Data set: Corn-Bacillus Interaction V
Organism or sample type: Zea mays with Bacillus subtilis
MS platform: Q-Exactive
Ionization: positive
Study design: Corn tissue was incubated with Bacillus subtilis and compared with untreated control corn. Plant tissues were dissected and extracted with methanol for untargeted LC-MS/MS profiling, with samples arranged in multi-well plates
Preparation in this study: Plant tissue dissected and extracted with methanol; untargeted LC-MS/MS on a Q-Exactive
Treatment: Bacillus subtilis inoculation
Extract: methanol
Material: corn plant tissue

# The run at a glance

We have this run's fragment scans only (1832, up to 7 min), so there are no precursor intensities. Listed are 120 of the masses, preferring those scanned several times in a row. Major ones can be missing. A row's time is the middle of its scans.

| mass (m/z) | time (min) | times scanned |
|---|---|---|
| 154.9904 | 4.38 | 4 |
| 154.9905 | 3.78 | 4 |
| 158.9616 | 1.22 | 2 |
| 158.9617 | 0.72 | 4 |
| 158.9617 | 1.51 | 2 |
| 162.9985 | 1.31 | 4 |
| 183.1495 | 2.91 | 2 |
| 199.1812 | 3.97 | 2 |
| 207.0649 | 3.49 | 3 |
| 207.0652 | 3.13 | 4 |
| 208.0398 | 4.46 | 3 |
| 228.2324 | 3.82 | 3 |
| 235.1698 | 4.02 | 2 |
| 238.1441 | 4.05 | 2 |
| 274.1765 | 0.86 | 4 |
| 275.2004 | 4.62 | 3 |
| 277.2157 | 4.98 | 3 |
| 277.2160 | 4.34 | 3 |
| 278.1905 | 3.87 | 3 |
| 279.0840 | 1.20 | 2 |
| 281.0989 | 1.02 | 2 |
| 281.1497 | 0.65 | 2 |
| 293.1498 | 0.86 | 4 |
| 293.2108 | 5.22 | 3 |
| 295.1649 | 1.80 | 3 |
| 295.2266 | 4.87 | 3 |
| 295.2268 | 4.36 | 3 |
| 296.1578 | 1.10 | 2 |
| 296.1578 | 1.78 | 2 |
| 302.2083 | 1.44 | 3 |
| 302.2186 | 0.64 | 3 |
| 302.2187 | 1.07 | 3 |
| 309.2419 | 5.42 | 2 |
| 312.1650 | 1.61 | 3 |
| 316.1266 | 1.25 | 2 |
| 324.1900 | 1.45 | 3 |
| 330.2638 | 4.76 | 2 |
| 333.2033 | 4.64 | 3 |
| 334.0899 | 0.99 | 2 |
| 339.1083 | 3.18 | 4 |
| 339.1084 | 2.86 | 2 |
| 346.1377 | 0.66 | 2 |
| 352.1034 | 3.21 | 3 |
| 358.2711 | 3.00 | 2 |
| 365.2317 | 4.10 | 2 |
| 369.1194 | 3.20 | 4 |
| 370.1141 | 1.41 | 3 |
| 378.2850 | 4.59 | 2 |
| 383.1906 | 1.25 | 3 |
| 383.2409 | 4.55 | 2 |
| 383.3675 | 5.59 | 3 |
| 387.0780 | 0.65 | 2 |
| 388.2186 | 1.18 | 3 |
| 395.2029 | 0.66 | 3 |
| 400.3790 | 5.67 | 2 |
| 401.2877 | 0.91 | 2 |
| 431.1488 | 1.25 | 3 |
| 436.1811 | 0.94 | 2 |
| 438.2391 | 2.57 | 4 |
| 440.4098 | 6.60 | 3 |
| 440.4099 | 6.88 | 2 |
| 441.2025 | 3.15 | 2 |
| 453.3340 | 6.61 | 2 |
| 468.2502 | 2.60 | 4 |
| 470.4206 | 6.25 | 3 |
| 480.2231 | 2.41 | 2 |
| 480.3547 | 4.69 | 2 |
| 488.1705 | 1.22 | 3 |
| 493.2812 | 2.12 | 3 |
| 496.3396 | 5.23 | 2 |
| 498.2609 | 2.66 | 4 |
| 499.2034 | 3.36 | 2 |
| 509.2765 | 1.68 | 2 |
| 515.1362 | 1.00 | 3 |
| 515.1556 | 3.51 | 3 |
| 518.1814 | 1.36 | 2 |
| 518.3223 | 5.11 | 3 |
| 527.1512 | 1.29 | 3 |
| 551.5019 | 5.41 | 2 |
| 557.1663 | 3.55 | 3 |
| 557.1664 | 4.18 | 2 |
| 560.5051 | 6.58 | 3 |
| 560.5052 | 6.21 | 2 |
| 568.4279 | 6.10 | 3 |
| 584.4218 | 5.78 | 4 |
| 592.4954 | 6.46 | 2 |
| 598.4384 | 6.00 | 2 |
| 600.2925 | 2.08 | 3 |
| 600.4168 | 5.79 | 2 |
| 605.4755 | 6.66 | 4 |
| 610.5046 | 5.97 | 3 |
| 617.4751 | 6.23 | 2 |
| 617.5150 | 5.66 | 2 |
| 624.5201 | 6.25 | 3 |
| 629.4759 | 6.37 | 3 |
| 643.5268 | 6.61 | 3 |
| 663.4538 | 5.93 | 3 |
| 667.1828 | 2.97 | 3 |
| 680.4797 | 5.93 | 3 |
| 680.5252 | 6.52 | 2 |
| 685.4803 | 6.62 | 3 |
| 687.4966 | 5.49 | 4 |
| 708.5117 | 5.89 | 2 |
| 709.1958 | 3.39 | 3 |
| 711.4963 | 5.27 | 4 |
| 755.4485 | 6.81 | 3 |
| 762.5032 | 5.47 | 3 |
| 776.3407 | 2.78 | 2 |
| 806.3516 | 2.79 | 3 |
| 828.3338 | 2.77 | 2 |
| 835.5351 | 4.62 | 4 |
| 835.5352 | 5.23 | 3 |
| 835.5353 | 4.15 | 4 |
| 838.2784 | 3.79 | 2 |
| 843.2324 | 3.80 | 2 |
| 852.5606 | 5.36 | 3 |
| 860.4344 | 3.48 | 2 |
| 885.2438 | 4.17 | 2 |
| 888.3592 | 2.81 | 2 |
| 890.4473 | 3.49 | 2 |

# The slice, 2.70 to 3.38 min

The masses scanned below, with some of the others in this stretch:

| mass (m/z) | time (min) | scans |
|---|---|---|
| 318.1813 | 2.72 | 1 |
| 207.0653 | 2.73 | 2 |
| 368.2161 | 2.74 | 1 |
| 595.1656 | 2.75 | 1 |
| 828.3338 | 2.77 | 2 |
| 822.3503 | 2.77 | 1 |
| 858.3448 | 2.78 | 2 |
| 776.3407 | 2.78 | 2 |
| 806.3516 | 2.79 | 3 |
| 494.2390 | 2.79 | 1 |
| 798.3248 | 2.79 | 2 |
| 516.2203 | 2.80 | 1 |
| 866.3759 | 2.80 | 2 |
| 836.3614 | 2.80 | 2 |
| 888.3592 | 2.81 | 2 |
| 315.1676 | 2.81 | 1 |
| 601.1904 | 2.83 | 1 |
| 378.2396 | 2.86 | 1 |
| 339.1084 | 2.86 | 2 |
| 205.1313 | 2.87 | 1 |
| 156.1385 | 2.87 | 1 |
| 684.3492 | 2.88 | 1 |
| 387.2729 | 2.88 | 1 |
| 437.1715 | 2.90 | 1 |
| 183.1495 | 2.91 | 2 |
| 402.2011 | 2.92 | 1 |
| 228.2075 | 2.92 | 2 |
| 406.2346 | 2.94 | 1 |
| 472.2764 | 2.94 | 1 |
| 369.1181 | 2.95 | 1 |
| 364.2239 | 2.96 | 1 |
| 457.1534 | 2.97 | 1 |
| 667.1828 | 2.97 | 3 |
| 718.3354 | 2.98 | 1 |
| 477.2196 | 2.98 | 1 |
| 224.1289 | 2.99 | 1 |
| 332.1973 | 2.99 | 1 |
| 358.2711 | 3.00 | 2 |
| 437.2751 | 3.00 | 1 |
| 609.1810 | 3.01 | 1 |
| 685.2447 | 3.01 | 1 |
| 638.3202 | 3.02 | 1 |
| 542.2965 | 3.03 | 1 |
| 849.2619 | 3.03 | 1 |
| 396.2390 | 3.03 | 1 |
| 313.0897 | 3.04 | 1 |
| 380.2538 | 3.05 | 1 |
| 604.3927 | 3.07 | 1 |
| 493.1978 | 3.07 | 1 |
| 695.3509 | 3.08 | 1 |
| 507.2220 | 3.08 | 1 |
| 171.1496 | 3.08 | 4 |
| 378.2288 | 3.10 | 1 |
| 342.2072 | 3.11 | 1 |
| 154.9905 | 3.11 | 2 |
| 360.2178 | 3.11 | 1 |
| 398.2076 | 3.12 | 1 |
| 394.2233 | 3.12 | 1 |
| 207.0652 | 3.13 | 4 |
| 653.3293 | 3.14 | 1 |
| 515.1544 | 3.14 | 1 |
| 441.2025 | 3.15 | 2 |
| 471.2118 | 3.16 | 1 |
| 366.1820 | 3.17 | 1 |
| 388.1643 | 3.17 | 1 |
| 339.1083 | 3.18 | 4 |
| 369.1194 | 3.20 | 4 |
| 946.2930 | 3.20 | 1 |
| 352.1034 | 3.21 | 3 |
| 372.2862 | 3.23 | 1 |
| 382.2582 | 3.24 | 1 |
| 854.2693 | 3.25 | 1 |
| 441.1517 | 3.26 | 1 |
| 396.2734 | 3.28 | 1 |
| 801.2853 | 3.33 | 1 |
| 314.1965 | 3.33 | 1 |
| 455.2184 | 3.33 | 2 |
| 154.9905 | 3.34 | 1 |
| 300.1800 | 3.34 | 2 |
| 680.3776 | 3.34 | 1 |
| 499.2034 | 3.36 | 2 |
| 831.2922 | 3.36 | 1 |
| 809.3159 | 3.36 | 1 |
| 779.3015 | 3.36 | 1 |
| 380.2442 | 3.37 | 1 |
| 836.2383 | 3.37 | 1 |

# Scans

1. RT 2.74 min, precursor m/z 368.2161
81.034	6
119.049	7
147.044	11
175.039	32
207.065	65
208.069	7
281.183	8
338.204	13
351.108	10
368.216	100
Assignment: Composition C16H31N3NaO5+; not identified further. Another ion of the same compound would help confirm this.

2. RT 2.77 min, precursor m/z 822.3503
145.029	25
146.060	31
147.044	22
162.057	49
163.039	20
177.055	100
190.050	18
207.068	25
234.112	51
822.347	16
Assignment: No formula scored well. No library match.

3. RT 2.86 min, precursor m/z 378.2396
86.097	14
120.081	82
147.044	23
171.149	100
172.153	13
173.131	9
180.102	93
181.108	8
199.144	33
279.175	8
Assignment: Likely formula C20H31N3O4 ([M+H]+, ion C20H32N3O4+). Confidence 0.97.
Peak formulas, by exact mass: 86.097: C5H12N+ | 120.081: C8H10N+ | 147.044: C9H7O2+ | 171.149: C9H19N2O+ | 180.102: C10H14NO2+ | 199.144: C10H19N2O2+
Possible structures for C20H31N3O4 [M+H]+ (probability): 21% COC(=O)C(Cc1ccccc1)NC(=O)C(NC(=O)C(N)C(C)C)C(C)C (in silico) | 79% not listed

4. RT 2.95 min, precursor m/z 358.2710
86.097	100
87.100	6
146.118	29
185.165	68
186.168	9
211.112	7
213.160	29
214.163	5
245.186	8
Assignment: Likely formula C18H35N3O4 ([M+H]+, ion C18H36N3O4+). Confidence 0.96.
Peak formulas, by exact mass: 86.097: C5H12N+ | 146.118: C7H16NO2+ | 185.165: C10H21N2O+ | 213.160: C11H21N2O2+ | 245.186: C12H25N2O3+

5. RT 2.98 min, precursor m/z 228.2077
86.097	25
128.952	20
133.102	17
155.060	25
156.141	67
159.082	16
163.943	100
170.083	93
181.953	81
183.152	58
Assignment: Ion formula probably C12H26N3O+. A better scan would help confirm this.

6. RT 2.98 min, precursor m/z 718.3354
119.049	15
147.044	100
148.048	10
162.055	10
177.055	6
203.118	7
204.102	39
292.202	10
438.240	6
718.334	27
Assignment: Candidate ion formulas, none certain: C40H52N3O5S2+ 0.83. Under C40H52N3O5S2+: fragments: 292.202 C16H26N3O2+, 204.102 C12H14NO2+, 203.118 C12H15N2O+, 177.055 C10H9O3+, 162.055 C9H8NO2+, 147.044 C9H7O2+, 119.049 C8H7O+. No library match.

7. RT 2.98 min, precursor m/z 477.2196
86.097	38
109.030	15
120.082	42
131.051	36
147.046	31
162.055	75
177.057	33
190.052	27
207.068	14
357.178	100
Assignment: Small ions: 120.082 C8H10N+, 109.030 C6H5O2+, 86.097 C5H12N+. Often a marker: 120.082 (phenylalanine immonium), 86.097 (leucine or isoleucine immonium); isomers are possible. No formula scored well. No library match.

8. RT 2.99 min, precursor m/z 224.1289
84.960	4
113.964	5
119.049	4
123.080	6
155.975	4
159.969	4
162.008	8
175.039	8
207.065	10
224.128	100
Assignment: Ion formula probably C12H18NO3+. The call may need more than this one scan.

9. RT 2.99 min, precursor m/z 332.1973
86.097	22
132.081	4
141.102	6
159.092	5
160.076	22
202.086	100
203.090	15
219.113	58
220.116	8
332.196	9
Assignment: [M+H]+ of C18H25N3O3; a weak lead is COC(=O)C(Cc1c[nH]c2ccccc12)NC(=O)C(N)CC(C)C or something close to it. Confidence 0.61.
Peak formulas, by exact mass: 86.097: C5H12N+ | 132.081: C9H10N+ | 141.102: C7H13N2O+ | 159.092: C10H11N2+ | 160.076: C10H10NO+ | 202.086: C12H12NO2+ | 219.113: C12H15N2O2+ | 332.196: C18H26N3O3+ (precursor)

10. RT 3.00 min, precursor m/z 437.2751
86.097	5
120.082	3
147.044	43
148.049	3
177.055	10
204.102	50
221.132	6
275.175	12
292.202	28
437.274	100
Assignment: Small ions: 120.082 C8H10N+, 86.097 C5H12N+. No formula scored well. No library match.

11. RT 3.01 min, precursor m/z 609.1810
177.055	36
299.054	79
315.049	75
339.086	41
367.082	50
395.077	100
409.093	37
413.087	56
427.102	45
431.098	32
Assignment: Composition C28H33O15+; not identified further. Confidence 0.99.
Peak formulas, by exact mass: 177.055: C10H9O3+ | 299.054: C16H11O6+ | 315.049: C16H11O7+ | 339.086: C19H15O6+ | 367.082: C20H15O7+ | 413.087: C21H17O9+ | 427.102: C22H19O9+ | 431.098: C21H19O10+

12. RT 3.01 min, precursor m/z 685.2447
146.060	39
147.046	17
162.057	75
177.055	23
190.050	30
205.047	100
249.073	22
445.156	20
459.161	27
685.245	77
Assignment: No formula scored well. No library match.

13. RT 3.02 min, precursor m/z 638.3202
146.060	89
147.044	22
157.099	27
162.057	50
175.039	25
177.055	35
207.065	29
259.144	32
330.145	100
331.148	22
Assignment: No formula scored well. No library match.

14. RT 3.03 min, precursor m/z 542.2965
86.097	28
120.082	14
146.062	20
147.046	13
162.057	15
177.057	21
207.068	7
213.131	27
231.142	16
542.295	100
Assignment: Small ions: 86.097 C5H12N+. Often a marker: 86.097 (leucine or isoleucine immonium); isomers are possible. No formula scored well. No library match.

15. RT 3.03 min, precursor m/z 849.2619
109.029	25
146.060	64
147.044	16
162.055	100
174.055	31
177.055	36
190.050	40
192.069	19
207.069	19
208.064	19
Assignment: Ion formula probably C41H46NaO18+. Another ion of the same compound would help confirm this. Some main peaks are unassigned, so the spectrum may be mixed.

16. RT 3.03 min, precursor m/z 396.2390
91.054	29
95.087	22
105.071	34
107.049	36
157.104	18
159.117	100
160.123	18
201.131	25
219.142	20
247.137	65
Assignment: Ion formula probably C21H34NO6+. Another ion of the same compound would help confirm this. Confidence 0.80.
Peak formulas, by exact mass: 91.054: C7H7+ | 95.087: C7H11+ | 107.049: C7H7O+ | 159.117: C12H15+ | 247.137: C18H17N+•

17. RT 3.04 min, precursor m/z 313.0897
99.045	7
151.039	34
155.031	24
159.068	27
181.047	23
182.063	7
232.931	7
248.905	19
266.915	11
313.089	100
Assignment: Neutral losses: C5H8O4 to 181.047. Small ions: 99.045 C5H7O2+. No formula scored well. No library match.

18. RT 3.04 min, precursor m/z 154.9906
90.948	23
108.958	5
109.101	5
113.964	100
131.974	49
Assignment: Likely inorganic or metal-containing ion. Confidence 0.80.

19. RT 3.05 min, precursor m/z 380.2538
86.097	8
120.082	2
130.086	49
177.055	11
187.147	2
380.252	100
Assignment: Comes out with scan 4, and the two masses fit one molecule, C18H35N3O4, as [M+H]+ there and [M+Na]+ here. That would make the ion C18H35N3NaO4+.
Peak formulas, by exact mass: 86.097: C5H12N+ | 120.082: C8H10N+ | 130.086: C6H12NO2+ | 177.055: C10H9O3+ | 187.147: C14H19+ | 380.252: C18H35N3NaO4+ (precursor)

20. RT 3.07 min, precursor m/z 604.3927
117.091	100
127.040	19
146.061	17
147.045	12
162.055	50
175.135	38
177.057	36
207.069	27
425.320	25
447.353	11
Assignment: Ion formula probably C27H58NO13+. Confidence 0.81.
Peak formulas, by exact mass: 117.091: C6H13O2+ | 127.040: C6H7O3+ | 147.045: C9H7O2+ | 162.055: C9H8NO2+ | 175.135: C12H17N+• | 177.057: C13H7N+• | 207.069: C14H9NO+•

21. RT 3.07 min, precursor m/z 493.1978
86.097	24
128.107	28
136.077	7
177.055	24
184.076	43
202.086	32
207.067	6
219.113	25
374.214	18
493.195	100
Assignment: Small ions: 86.097 C5H12N+. No formula scored well. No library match.

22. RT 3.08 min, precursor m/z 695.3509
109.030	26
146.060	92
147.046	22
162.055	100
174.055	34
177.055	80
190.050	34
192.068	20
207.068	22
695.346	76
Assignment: Small ions: 109.030 C6H5O2+. No formula scored well. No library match.

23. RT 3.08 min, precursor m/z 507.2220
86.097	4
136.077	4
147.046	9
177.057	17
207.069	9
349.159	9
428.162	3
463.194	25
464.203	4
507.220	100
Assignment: Small ions: 136.077 C8H10NO+, 86.097 C5H12N+. Often a marker: 136.077 (tyrosine immonium), 86.097 (leucine or isoleucine immonium); isomers are possible. No formula scored well. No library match.

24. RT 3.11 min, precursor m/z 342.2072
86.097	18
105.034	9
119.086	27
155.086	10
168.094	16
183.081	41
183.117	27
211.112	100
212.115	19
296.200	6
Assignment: Ion formula probably C21H28NO3+. Confidence 0.67.
Peak formulas, by exact mass: 86.097: C5H12N+ | 105.034: C7H5O+ | 119.086: C9H11+ | 155.086: C12H11+ | 168.094: C13H12+• | 183.081: C13H11O+ | 183.117: C14H15+ | 211.112: C15H15O+ | 296.200: C20H26NO+ (loss of CH2O2)

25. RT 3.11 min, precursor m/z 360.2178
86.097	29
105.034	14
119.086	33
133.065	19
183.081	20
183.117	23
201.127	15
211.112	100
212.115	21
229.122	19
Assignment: Ion formula probably C21H30NO4+. Confidence 0.81.
Peak formulas, by exact mass: 86.097: C5H12N+ | 105.034: C7H5O+ | 119.086: C9H11+ | 133.065: C9H9O+ | 183.081: C13H11O+ | 183.117: C14H15+ | 201.127: C14H17O+ | 211.112: C15H15O+ | 229.122: C15H17O2+

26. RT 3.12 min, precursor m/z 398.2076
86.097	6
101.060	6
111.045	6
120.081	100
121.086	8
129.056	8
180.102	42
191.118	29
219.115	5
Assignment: Likely formula C22H27N3O4 ([M+H]+, ion C22H28N3O4+). Confidence 0.98. Class: Polypeptides.
Peak formulas, by exact mass: 86.097: C5H12N+ | 101.060: C5H9O2+ | 111.045: C6H7O2+ | 120.081: C8H10N+ | 180.102: C10H14NO2+ | 191.118: C11H15N2O+
Possible structures for C22H27N3O4 [M+H]+ (probability): 16% COC(=O)C(Cc1ccccc1)NC(=O)C(Cc1ccccc1)NC(=O)C(C)N (in silico) | 5% COC(=O)C(Cc1ccccc1)NC(=O)C(C)NC(=O)C(N)Cc1ccccc1 (in silico) | 79% not listed

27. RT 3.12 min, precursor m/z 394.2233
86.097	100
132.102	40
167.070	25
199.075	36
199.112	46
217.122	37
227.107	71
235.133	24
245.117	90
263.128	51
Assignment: Likely formula C21H31NO6 ([M+H]+, ion C21H32NO6+). Confidence 0.85.
Peak formulas, by exact mass: 86.097: C5H12N+ | 132.102: C6H14NO2+ | 167.070: C9H11O3+ | 199.075: C13H11O2+ | 199.112: C14H15O+ | 217.122: C14H17O2+ | 235.133: C14H19O3+ | 245.117: C15H17O3+ | 263.128: C15H19O4+

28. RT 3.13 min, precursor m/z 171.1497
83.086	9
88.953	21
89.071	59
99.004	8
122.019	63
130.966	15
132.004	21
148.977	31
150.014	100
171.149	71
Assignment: Ion formula probably C9H19N2O+. The call may need more than this one scan. Some main peaks are unassigned, so the spectrum may be mixed.

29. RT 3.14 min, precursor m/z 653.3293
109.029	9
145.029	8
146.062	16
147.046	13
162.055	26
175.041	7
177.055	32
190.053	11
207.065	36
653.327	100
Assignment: No formula scored well. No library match.

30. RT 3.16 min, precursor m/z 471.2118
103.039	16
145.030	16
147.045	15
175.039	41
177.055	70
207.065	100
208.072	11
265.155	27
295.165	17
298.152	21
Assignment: Likely formula C25H30N2O7 ([M+H]+, ion C25H31N2O7+). Confidence 0.97.
Peak formulas, by exact mass: 103.039: C4H7O3+ | 147.045: C9H7O2+ | 175.039: C10H7O3+ | 177.055: C10H9O3+ | 207.065: C11H11O4+ | 265.155: C14H21N2O3+ | 295.165: C15H23N2O4+ | 298.152: C14H22N2O5+•
Possible structures for C25H30N2O7 [M+H]+ (probability): 16% COc1cc(C=CC(=O)NCCCCNC(=O)C=Cc2cc(OC)c(O)c(OC)c2)ccc1O (in silico) | 3% COc1cc(C=CC(=O)N(CCCCN)C(=O)C=Cc2cc(OC)c(O)c(OC)c2)ccc1O (in silico) | 81% not listed

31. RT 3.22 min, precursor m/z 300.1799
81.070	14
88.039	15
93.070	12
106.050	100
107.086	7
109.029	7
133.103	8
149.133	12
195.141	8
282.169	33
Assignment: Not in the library, but it fragments like FA 11:1 amide of serine offset by +27.9949 = +CO. Ion C15H26NO5+, neutral C15H25NO5. The link is tentative.
Peak formulas, by exact mass: 81.070: C6H9+ | 88.039: C3H6NO2+ | 93.070: C7H9+ | 106.050: C3H8NO3+ | 107.086: C8H11+ | 149.133: C11H17+ | 282.169: C15H24NO4+ (loss of H2O)

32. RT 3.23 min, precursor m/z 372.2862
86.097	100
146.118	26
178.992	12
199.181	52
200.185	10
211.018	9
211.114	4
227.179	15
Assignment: Likely formula C19H37N3O4 ([M+H]+, ion C19H38N3O4+). Confidence 0.97.
Peak formulas, by exact mass: 86.097: C5H12N+ | 146.118: C7H16NO2+ | 199.181: C11H23N2O+ | 227.179: C17H23+

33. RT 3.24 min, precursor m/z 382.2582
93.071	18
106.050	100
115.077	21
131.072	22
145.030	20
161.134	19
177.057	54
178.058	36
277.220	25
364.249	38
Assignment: Likely formula C21H35NO5 ([M+H]+, ion C21H36NO5+). Confidence 0.94. Class: Carboxylic acids and derivatives.
Peak formulas, by exact mass: 93.071: C7H9+ | 106.050: C3H8NO3+ | 364.249: C21H34NO4+ (loss of H2O)

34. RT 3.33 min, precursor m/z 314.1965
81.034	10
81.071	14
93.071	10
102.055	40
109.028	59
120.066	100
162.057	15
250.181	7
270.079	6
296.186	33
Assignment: Composition C16H28NO5+; not identified further. Confidence 1.00.
Peak formulas, by exact mass: 81.034: C5H5O+ | 81.071: C6H9+ | 93.071: C7H9+ | 102.055: C4H8NO2+ | 109.028: C6H5O2+ | 120.066: C4H10NO3+ | 250.181: C15H24NO2+ (loss of CH2O2 + H2O) | 296.186: C16H26NO4+ (loss of H2O)

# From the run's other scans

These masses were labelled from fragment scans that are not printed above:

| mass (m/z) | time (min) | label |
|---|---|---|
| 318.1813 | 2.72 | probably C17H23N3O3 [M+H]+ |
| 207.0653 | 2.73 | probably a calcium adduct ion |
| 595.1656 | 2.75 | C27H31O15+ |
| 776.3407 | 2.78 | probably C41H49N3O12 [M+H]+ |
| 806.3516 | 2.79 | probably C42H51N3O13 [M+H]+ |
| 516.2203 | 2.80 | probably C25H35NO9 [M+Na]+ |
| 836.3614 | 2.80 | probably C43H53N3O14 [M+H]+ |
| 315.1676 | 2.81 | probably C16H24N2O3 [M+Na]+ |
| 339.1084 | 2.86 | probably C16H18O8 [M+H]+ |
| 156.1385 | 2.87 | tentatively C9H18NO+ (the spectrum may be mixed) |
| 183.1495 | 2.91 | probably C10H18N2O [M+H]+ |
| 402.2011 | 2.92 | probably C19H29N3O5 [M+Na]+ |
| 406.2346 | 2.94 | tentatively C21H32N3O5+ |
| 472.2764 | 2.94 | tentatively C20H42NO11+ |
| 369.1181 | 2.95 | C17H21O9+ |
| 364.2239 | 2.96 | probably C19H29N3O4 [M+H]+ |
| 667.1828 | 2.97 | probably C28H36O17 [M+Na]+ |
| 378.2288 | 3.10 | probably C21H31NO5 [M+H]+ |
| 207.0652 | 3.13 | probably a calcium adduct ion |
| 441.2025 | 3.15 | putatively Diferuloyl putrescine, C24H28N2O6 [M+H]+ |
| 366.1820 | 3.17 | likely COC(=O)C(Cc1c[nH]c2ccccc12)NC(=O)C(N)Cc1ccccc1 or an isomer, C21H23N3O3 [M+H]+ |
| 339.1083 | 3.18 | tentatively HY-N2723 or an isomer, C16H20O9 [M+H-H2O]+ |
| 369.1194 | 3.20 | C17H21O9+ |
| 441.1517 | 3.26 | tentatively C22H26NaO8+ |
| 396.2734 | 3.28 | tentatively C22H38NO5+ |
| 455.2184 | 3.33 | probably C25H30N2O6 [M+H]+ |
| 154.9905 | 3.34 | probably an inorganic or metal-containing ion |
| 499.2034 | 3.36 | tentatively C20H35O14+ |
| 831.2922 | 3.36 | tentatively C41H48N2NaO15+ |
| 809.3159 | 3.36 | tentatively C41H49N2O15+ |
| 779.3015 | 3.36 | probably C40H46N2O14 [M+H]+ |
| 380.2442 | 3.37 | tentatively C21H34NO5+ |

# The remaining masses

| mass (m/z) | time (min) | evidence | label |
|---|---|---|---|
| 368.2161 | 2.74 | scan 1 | probably C16H31N3NaO5+ |
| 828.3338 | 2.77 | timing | probably [M+Na]+ of the molecule that gives 806.3516 (C42H51N3O13) |
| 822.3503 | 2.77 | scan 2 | unknown |
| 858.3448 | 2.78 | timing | probably [M+Na]+ of the molecule that gives 836.3614 (C43H53N3O14) |
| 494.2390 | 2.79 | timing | probably [M+H]+ of the molecule that gives 516.2203 (C25H35NO9) |
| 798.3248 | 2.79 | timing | probably [M+Na]+ of the molecule that gives 776.3407 (C41H49N3O12) |
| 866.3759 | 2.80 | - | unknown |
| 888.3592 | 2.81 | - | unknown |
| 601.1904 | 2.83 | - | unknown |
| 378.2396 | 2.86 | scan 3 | probably C20H31N3O4 [M+H]+ |
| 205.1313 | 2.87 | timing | probably [M+Na]+ of the molecule that gives 183.1495 (C10H18N2O) |
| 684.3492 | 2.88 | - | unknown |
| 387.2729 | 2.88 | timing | probably [2M+Na]+ of the molecule that gives 183.1495 (C10H18N2O) |
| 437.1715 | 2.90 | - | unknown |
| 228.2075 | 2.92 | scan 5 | tentatively C12H26N3O+ |
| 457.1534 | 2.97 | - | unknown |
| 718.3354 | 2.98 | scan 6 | unknown |
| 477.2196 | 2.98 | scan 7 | unknown |
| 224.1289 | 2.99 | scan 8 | tentatively C12H18NO3+ |
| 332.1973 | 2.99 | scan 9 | tentatively COC(=O)C(Cc1c[nH]c2ccccc12)NC(=O)C(N)CC(C)C or an isomer, C18H25N3O3 [M+H]+ |
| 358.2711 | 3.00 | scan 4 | probably C18H35N3O4 [M+H]+ |
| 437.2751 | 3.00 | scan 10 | unknown |
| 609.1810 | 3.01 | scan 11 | C28H33O15+ |
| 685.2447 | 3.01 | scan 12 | unknown |
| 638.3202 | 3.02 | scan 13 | unknown |
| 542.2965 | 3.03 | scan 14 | unknown |
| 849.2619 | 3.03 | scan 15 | tentatively C41H46NaO18+ (the spectrum may be mixed) |
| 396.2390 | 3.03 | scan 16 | tentatively C21H34NO6+ |
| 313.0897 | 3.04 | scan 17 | unknown |
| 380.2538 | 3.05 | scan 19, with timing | probably [M+Na]+ of the molecule that gives 358.2711 (C18H35N3O4) |
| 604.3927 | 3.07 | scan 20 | tentatively C27H58NO13+ |
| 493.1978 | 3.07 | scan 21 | unknown |
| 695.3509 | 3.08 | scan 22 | unknown |
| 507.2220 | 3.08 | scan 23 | unknown |
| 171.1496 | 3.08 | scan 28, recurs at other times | tentatively C9H19N2O+ (the spectrum may be mixed) (perhaps background, or a peak's tail) |
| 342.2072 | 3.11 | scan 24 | tentatively C21H28NO3+ |
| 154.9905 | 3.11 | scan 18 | probably an inorganic or metal-containing ion |
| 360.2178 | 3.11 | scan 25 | tentatively C21H30NO4+ |
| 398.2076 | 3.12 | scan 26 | probably C22H27N3O4 [M+H]+ |
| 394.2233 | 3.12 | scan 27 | probably C21H31NO6 [M+H]+ |
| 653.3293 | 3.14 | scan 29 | unknown |
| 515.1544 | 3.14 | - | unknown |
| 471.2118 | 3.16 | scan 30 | probably C25H30N2O7 [M+H]+ |
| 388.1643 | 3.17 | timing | probably [M+Na]+ of the molecule that gives 366.1820 (C21H23N3O3) |
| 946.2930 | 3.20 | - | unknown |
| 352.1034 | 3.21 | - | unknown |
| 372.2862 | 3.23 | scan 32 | probably C19H37N3O4 [M+H]+ |
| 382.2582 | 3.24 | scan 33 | probably C21H35NO5 [M+H]+ |
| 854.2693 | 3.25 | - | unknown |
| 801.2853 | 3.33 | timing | probably [M+Na]+ of the molecule that gives 779.3015 (C40H46N2O14) |
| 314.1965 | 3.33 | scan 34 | C16H28NO5+ |
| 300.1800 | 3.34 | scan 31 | C15H26NO5+ |
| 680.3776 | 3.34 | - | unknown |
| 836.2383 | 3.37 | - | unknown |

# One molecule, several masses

- At 2.78 min, 2 masses probably come from one molecule, C41H49N3O12: 776.3407 [M+H]+ and 798.3248 [M+Na]+.
- At 2.79 min, 2 masses probably come from one molecule, C42H51N3O13: 806.3516 [M+H]+ and 828.3338 [M+Na]+.
- At 2.80 min, 2 masses probably come from one molecule, C25H35NO9: 516.2203 [M+Na]+ and 494.2390 [M+H]+.
- At 2.80 min, 2 masses probably come from one molecule, C43H53N3O14: 836.3614 [M+H]+ and 858.3448 [M+Na]+.
- At 2.91 min, 3 masses probably come from one molecule, C10H18N2O: 183.1495 [M+H]+, 205.1313 [M+Na]+ and 387.2729 [2M+Na]+.
- At 3.00 min, 2 masses probably come from one molecule, C18H35N3O4: 358.2711 [M+H]+ and 380.2538 [M+Na]+.
- At 3.17 min, 2 masses probably come from one molecule, likely COC(=O)C(Cc1c[nH]c2ccccc12)NC(=O)C(N)Cc1ccccc1 or an isomer (C21H23N3O3): 366.1820 [M+H]+ and 388.1643 [M+Na]+.
- At 3.36 min, 2 masses probably come from one molecule, C40H46N2O14: 779.3015 [M+H]+ and 801.2853 [M+Na]+.